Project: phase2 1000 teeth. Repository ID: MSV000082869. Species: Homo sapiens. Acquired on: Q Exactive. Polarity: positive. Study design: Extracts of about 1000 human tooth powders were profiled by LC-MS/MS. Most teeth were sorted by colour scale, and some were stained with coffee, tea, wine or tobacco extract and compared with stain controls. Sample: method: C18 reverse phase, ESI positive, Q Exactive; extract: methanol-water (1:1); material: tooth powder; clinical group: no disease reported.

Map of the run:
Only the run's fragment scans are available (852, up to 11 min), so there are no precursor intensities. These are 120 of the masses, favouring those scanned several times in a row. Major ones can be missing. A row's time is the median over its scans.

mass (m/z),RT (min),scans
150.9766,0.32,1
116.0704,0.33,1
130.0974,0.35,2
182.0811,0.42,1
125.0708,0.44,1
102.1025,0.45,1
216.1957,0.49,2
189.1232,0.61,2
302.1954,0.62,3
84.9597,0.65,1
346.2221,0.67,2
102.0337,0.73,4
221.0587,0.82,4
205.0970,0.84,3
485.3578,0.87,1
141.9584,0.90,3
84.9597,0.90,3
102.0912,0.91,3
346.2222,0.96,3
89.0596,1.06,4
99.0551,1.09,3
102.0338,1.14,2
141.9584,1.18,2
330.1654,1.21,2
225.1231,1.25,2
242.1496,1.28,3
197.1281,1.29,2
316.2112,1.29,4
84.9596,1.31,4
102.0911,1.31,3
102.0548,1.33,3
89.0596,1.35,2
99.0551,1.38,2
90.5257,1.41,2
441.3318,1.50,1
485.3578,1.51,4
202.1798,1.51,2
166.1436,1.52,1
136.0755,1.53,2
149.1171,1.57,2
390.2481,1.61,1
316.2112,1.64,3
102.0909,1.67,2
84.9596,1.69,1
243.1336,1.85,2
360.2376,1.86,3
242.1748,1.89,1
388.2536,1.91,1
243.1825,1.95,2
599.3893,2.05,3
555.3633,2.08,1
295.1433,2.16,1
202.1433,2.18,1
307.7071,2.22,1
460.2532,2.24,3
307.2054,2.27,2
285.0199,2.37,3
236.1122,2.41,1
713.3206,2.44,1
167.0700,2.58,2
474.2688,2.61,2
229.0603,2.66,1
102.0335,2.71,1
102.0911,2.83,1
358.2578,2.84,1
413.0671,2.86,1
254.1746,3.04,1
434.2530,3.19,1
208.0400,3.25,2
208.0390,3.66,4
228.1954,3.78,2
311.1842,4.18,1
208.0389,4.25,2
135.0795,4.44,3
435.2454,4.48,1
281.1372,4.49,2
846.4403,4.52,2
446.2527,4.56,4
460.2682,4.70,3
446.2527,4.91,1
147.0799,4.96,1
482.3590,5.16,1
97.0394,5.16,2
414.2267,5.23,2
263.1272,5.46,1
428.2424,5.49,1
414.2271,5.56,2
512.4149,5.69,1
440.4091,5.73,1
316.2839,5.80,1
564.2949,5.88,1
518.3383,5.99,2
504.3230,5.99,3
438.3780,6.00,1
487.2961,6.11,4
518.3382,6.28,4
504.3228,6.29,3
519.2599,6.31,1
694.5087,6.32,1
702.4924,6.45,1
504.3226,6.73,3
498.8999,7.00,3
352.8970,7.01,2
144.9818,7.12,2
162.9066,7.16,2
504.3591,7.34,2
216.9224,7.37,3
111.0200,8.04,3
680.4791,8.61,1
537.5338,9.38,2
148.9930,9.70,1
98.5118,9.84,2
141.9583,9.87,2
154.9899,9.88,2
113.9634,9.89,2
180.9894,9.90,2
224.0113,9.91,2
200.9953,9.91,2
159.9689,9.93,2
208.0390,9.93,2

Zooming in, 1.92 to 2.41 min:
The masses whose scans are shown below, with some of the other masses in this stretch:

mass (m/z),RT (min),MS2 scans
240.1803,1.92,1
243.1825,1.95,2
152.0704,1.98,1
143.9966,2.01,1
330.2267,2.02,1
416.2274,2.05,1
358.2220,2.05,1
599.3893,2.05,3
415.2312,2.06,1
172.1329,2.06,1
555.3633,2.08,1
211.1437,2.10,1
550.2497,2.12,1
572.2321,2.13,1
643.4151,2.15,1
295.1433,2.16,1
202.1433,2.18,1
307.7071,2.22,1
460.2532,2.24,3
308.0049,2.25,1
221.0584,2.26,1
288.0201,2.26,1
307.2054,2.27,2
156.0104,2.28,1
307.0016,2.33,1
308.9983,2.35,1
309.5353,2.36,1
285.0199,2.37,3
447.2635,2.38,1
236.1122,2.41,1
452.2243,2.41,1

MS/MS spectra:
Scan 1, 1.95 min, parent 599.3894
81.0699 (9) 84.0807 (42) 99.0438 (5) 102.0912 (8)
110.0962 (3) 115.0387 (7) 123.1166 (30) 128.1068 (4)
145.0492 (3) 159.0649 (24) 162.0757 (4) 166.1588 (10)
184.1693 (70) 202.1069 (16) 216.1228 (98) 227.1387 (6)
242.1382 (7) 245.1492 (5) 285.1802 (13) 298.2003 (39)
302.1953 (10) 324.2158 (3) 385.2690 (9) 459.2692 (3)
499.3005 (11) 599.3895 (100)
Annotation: Ion formula probably C31H55N2O9+. (p = 0.67).
Assigned peaks: 81.0699 = C6H9+ | 84.0807 = C5H10N+ | 99.0438 = C5H7O2+ | 102.0912 = C5H12NO+ | 115.0387 = C5H7O3+ | 123.1166 = C9H15+ | 159.0649 = C7H11O4+ | 166.1588 = C11H20N+ | 184.1693 = C11H22NO+ | 202.1069 = C9H16NO4+ | 216.1228 = C10H18NO4+ | 227.1387 = C11H19N2O3+ | 242.1382 = C12H20NO4+ | 245.1492 = C11H21N2O4+ | 285.1802 = C14H25N2O4+ | 298.2003 = C16H28NO4+ | 302.1953 = C15H28NO5+ | 385.2690 = C20H37N2O5+ | 499.3005 = C25H43N2O8+ | 599.3895 = C31H55N2O9+ precursor

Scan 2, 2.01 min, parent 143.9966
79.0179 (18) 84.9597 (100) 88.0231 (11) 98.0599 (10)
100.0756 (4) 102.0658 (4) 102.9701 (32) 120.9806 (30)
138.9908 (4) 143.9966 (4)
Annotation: Likely calcium adduct ion: CaC3H6NO3+. (p = 0.58)

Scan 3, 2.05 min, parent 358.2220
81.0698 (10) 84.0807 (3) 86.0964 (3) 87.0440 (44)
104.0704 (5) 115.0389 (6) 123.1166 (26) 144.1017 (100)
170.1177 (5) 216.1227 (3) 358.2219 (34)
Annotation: Likely formula C18H31NO6 ([M+H]+, ion C18H32NO6+). (p = 0.71).
Assigned peaks: 81.0698 = C6H9+ | 87.0440 = C4H7O2+ | 104.0704 = C4H10NO2+ | 115.0389 = C5H7O3+ | 123.1166 = C9H15+ | 144.1017 = C7H14NO2+ | 170.1177 = C9H16NO2+ | 358.2219 = C18H32NO6+ precursor

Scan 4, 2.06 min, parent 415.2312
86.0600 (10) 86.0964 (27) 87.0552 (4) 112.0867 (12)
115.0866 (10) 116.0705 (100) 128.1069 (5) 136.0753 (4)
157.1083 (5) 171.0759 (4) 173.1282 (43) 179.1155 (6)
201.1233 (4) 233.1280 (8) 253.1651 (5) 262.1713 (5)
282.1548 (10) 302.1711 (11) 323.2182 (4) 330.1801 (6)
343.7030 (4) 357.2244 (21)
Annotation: By mass alone: 116.0705 C5H10NO2+, 115.0866 C5H11N2O+, 86.0964 C5H12N+, 86.0600 C4H8NO+. Possible markers: 86.0964 (leucine or isoleucine immonium). No confident formula. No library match.

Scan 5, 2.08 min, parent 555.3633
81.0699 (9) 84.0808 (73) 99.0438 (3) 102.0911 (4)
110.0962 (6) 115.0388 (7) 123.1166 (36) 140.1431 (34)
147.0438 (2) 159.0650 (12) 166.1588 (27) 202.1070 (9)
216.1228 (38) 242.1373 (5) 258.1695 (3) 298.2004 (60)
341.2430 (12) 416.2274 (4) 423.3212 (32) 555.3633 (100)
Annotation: Likely formula C29H50N2O8 ([M+H]+, ion C29H51N2O8+). (p = 0.88).
Assigned peaks: 81.0699 = C6H9+ | 84.0808 = C5H10N+ | 102.0911 = C5H12NO+ | 110.0962 = C7H12N+ | 115.0388 = C5H7O3+ | 123.1166 = C9H15+ | 140.1431 = C9H18N+ | 159.0650 = C7H11O4+ | 166.1588 = C11H20N+ | 202.1070 = C9H16NO4+ | 216.1228 = C10H18NO4+ | 242.1373 = C12H20NO4+ | 298.2004 = C16H28NO4+ | 341.2430 = C18H33N2O4+ | 416.2274 = C20H34NO8+ | 423.3212 = C24H43N2O4+ | 555.3633 = C29H51N2O8+ precursor

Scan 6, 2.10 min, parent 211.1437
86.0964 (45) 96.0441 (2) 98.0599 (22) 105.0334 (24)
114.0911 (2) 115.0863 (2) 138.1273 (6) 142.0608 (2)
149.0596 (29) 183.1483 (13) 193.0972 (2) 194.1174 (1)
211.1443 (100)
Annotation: [M+H]+ of C11H18N2O2; a weak lead is Cyclo(proline-leucine), CC(C)CC1NC(=O)C2CCCN2C1=O or something close to it. (p = 0.68). Class: Carboxylic acids and derivatives.
Assigned peaks: 86.0964 = C5H12N+ | 98.0599 = C5H8NO+ | 105.0334 = C7H5O+ | 114.0911 = C6H12NO+ (loss of C5H7NO) | 138.1273 = C9H16N+ (loss of C2H3NO2) | 183.1483 = C10H19N2O+ (loss of CO) | 211.1443 = C11H19N2O2+ precursor

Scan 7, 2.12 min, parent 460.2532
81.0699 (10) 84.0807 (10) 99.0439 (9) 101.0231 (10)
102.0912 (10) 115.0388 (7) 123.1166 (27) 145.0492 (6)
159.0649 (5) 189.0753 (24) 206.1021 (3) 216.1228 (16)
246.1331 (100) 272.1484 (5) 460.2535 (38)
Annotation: Likely formula C22H37NO9 ([M+H]+, ion C22H38NO9+). (p = 0.87).
Assigned peaks: 81.0699 = C6H9+ | 84.0807 = C5H10N+ | 99.0439 = C5H7O2+ | 101.0231 = C4H5O3+ | 102.0912 = C5H12NO+ | 115.0388 = C5H7O3+ | 123.1166 = C9H15+ | 145.0492 = C6H9O4+ | 159.0649 = C7H11O4+ | 189.0753 = C8H13O5+ | 216.1228 = C10H18NO4+ | 246.1331 = C11H20NO5+ | 272.1484 = C13H22NO5+ | 460.2535 = C22H38NO9+ precursor
Chance of each structure for C22H37NO9 [M+H]+: COC(=O)CCC(=O)OC1CC(C)(C)N(CCOC(=O)CCC(=O)OCCO)C(C)(C)C1 (in silico) 0.20 | none of these 0.80

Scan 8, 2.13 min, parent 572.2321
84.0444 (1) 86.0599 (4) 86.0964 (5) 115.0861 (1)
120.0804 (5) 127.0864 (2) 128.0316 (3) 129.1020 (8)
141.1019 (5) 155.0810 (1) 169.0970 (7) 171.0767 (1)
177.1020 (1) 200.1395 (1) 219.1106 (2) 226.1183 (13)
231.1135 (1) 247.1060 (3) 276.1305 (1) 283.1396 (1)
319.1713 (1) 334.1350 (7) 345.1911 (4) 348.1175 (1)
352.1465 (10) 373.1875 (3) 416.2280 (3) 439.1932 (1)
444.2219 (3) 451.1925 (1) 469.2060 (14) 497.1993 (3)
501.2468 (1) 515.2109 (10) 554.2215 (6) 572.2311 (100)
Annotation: Likely formula C25H35N5O9 ([M+Na]+, ion C25H35N5NaO9+). A better scan would help confirm this. (p = 0.82).
Assigned peaks: 84.0444 = C4H6NO+ | 86.0599 = C4H8NO+ | 86.0964 = C5H12N+ | 115.0861 = C5H11N2O+ | 120.0804 = C8H10N+ | 127.0864 = C6H11N2O+ | 128.0316 = C3H7NNaO3+ | 129.1020 = C6H13N2O+ | 141.1019 = C7H13N2O+ | 155.0810 = C7H11N2O2+ | 169.0970 = C8H13N2O2+ | 177.1020 = C10H13N2O+ | 219.1106 = C10H16N2NaO2+ | 226.1183 = C10H16N3O3+ | 319.1713 = C13H28NaO7+ | 497.1993 = C23H30N4NaO7+ (loss of C2H5NO2) | 554.2215 = C25H33N5NaO8+ (loss of H2O) | 572.2311 = C25H35N5NaO9+ precursor

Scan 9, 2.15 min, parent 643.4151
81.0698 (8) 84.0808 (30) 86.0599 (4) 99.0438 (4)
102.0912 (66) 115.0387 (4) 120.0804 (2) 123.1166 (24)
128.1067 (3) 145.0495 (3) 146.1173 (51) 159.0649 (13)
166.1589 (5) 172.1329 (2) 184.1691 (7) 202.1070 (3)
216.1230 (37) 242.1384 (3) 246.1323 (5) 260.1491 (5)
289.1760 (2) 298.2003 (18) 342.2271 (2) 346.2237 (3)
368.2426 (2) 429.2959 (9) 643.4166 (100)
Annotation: Ion formula probably C33H59N2O10+. (p = 0.59).
Assigned peaks: 81.0698 = C6H9+ | 84.0808 = C5H10N+ | 86.0599 = C4H8NO+ | 99.0438 = C5H7O2+ | 102.0912 = C5H12NO+ | 115.0387 = C5H7O3+ | 123.1166 = C9H15+ | 128.1067 = C7H14NO+ | 145.0495 = C6H9O4+ | 146.1173 = C7H16NO2+ | 159.0649 = C7H11O4+ | 166.1589 = C11H20N+ | 184.1691 = C11H22NO+ | 202.1070 = C9H16NO4+ | 216.1230 = C10H18NO4+ | 242.1384 = C12H20NO4+ | 246.1323 = C11H20NO5+ | 260.1491 = C12H22NO5+ | 298.2003 = C16H28NO4+ | 346.2237 = C17H32NO6+ | 429.2959 = C22H41N2O6+ | 643.4166 = C33H59N2O10+ precursor

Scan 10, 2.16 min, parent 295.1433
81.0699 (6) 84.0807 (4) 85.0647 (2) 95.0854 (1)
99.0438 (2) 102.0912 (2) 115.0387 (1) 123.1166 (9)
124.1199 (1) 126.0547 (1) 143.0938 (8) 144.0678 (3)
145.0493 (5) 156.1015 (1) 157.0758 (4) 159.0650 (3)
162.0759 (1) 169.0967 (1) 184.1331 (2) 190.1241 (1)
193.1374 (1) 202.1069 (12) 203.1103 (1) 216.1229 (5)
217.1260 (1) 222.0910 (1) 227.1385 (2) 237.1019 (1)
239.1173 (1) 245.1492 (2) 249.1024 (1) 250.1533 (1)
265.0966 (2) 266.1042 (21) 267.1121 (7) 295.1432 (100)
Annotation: Likely formula C18H18N2O2 ([M+H]+, ion C18H19N2O2+). (p = 0.81).
Assigned peaks: 81.0699 = C6H9+ | 84.0807 = C5H10N+ | 85.0647 = C5H9O+ | 95.0854 = C7H11+ | 99.0438 = C5H7O2+ | 102.0912 = C5H12NO+ | 126.0547 = C6H8NO2+ | 144.0678 = C9H8N2+• | 157.0758 = C10H9N2+ | 222.0910 = C15H12NO+ (loss of C3H7NO) | 237.1019 = C15H13N2O+ (loss of C3H6O) | 239.1173 = C15H15N2O+ (loss of C3H4O) | 265.0966 = C16H13N2O2+ (loss of C2H6) | 266.1042 = C16H14N2O2+• | 267.1121 = C16H15N2O2+ (loss of C2H4) | 295.1432 = C18H19N2O2+ precursor

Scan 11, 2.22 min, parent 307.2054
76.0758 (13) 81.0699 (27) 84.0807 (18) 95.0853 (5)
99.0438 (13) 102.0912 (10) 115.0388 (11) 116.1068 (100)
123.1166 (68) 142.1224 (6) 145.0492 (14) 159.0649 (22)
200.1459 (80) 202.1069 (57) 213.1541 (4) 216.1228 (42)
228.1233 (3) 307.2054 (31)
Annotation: By mass alone: 123.1166 C9H15+, 95.0853 C7H11+, 84.0807 C5H10N+, 81.0699 C6H9+, 76.0758 C3H10NO+. Possible markers: 84.0807 (lysine or pipecolate immonium). No confident formula. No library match.

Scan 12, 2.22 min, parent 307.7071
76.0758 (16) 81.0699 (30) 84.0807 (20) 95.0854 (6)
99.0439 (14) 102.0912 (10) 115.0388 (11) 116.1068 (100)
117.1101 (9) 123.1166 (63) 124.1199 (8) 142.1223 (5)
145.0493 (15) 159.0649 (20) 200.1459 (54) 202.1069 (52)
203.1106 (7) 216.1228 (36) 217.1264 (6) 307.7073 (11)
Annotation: By mass alone: 95.0854 C7H11+, 84.0807 C5H10N+, 81.0699 C6H9+, 76.0758 C3H10NO+. Possible markers: 84.0807 (lysine or pipecolate immonium). No confident formula. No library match.

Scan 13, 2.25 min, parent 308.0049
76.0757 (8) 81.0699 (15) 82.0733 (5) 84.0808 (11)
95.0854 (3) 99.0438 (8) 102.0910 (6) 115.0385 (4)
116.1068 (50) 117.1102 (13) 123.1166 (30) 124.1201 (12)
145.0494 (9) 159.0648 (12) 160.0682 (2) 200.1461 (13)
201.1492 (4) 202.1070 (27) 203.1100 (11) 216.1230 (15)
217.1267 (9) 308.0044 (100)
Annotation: By mass alone: 115.0385 C5H7O3+, 95.0854 C7H11+, 84.0808 C5H10N+, 81.0699 C6H9+, 76.0757 C3H10NO+. Possible markers: 84.0808 (lysine or pipecolate immonium). No confident formula. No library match.

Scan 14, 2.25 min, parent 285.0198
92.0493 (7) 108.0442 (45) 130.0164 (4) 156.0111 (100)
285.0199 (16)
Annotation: Neutral formula C10H9ClN4O2S ([M+H]+); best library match Sulfachloropyridazine, SMILES S(=O)(=O)(Nc1ccc(Cl)nn1)c1ccc(N)cc1. Stereochemistry is not determined. (Benzenoids / Benzene and substituted derivatives).
Assigned peaks: 92.0493 = C6H6N+ | 108.0442 = C6H6NO+ | 130.0164 = C4H5ClN3+ | 156.0111 = C6H6NO2S+ | 285.0199 = C10H10ClN4O2S+ precursor

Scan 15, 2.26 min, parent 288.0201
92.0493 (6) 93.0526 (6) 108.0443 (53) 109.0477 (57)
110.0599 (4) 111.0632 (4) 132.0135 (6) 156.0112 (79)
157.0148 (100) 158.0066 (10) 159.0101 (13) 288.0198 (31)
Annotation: Likely Cc1onc(NS(=O)(=O)c2ccc(N)cc2)c1Cl (C10H10ClN3O3S, [M+H]+). (p = 0.73).
Assigned peaks: 92.0493 = C6H6N+ | 108.0443 = C6H6NO+ | 110.0599 = C6H8NO+ | 156.0112 = C6H6NO2S+ | 159.0101 = C6H7O3S+ | 288.0198 = C10H11ClN3O3S+ precursor
Chance of each structure for C10H10ClN3O3S [M+H]+: Cc1onc(NS(=O)(=O)c2ccc(N)cc2)c1Cl 0.73 | none of these 0.27

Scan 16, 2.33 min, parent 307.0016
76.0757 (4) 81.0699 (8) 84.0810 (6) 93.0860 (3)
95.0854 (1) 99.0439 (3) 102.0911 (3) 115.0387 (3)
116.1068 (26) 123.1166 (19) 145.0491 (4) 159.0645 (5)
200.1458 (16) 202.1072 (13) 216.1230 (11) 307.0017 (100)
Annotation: Appears at about the same time as scan 14, and the two masses fit one molecule, C10H9ClN4O2S, as [M+H]+ there and [M+Na]+ here. So this ion is probably C10H9ClN4NaO2S+.

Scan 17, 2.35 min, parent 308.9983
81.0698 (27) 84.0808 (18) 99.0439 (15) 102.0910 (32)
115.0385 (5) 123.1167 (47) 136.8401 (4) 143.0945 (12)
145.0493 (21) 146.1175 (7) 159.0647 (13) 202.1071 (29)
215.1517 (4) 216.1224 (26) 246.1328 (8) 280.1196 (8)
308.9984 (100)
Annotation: By mass alone: 115.0385 C5H7O3+, 84.0808 C5H10N+, 81.0698 C6H9+. Possible markers: 84.0808 (lysine or pipecolate immonium). No confident formula. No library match.

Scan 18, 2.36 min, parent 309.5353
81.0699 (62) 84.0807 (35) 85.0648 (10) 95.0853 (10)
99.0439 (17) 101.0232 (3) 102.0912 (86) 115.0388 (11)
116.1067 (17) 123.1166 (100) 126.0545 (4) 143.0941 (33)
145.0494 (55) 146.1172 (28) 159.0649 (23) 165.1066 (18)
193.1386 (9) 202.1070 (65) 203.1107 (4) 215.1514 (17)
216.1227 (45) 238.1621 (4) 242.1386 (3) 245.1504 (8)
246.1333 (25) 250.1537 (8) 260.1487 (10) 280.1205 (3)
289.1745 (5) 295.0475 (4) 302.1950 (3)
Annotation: By mass alone: 95.0853 C7H11+, 84.0807 C5H10N+, 81.0699 C6H9+. Possible markers: 84.0807 (lysine or pipecolate immonium). No confident formula. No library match.

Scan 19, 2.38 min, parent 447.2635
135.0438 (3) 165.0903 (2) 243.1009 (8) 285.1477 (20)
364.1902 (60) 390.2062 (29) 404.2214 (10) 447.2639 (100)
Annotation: Tentative formulas, best first: C28H35N2O3+ 0.56. The first would be C28H34N2O3 as [M+H]+. Assuming C28H35N2O3+: assigned ions: 404.2214 C26H30NO3+, 390.2062 C25H28NO3+, 364.1902 C23H26NO3+, 285.1477 C18H21O3+, 243.1009 C15H15O3+, 135.0438 C8H7O2+. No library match.

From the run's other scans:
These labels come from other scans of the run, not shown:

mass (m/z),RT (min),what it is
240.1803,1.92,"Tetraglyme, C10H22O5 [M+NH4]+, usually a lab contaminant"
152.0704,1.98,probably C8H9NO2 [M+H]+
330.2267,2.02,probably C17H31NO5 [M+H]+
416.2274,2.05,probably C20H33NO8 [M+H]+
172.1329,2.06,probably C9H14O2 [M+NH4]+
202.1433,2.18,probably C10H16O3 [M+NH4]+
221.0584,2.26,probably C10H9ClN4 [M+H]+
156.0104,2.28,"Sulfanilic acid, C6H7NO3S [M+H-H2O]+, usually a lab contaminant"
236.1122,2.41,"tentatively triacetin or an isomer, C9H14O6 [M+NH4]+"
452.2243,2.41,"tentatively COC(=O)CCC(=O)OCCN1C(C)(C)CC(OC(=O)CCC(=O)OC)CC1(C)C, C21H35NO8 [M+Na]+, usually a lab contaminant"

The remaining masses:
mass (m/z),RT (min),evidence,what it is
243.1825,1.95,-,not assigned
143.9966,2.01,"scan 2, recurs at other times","probably a calcium adduct ion (perhaps background, or a peak's tail)"
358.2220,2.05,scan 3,probably C18H31NO6 [M+H]+
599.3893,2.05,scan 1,tentatively C31H55N2O9+
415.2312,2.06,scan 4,not assigned
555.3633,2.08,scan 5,probably C29H50N2O8 [M+H]+
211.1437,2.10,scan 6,"tentatively Cyclo(proline-leucine) or an isomer, C11H18N2O2 [M+H]+"
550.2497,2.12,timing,probably [M+H]+ of the molecule that gives 572.2321 (C25H35N5O9)
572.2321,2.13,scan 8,probably C25H35N5O9 [M+Na]+
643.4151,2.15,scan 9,tentatively C33H59N2O10+
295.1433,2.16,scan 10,probably C18H18N2O2 [M+H]+
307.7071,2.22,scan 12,not assigned
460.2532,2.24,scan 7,probably C22H37NO9 [M+H]+
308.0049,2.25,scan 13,not assigned
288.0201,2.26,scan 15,"likely Cc1onc(NS(=O)(=O)c2ccc(N)cc2)c1Cl, C10H10ClN3O3S [M+H]+, often an added standard"
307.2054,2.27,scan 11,not assigned
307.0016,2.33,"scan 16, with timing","probably [M+Na]+ of the molecule that gives 285.0199 (putatively Sulfachloropyridazine), often an added standard"
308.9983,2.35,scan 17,not assigned
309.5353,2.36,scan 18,not assigned
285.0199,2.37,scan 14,"putatively Sulfachloropyridazine, C10H9ClN4O2S [M+H]+, often an added standard"
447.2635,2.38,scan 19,not assigned

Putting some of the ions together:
- At 2.13 min, 2 masses probably come from one molecule, C25H35N5O9: 572.2321 [M+Na]+ and 550.2497 [M+H]+.
- At 2.37 min, 2 masses probably come from one molecule, putatively Sulfachloropyridazine (C10H9ClN4O2S), often an added standard: 285.0199 [M+H]+ and 307.0016 [M+Na]+.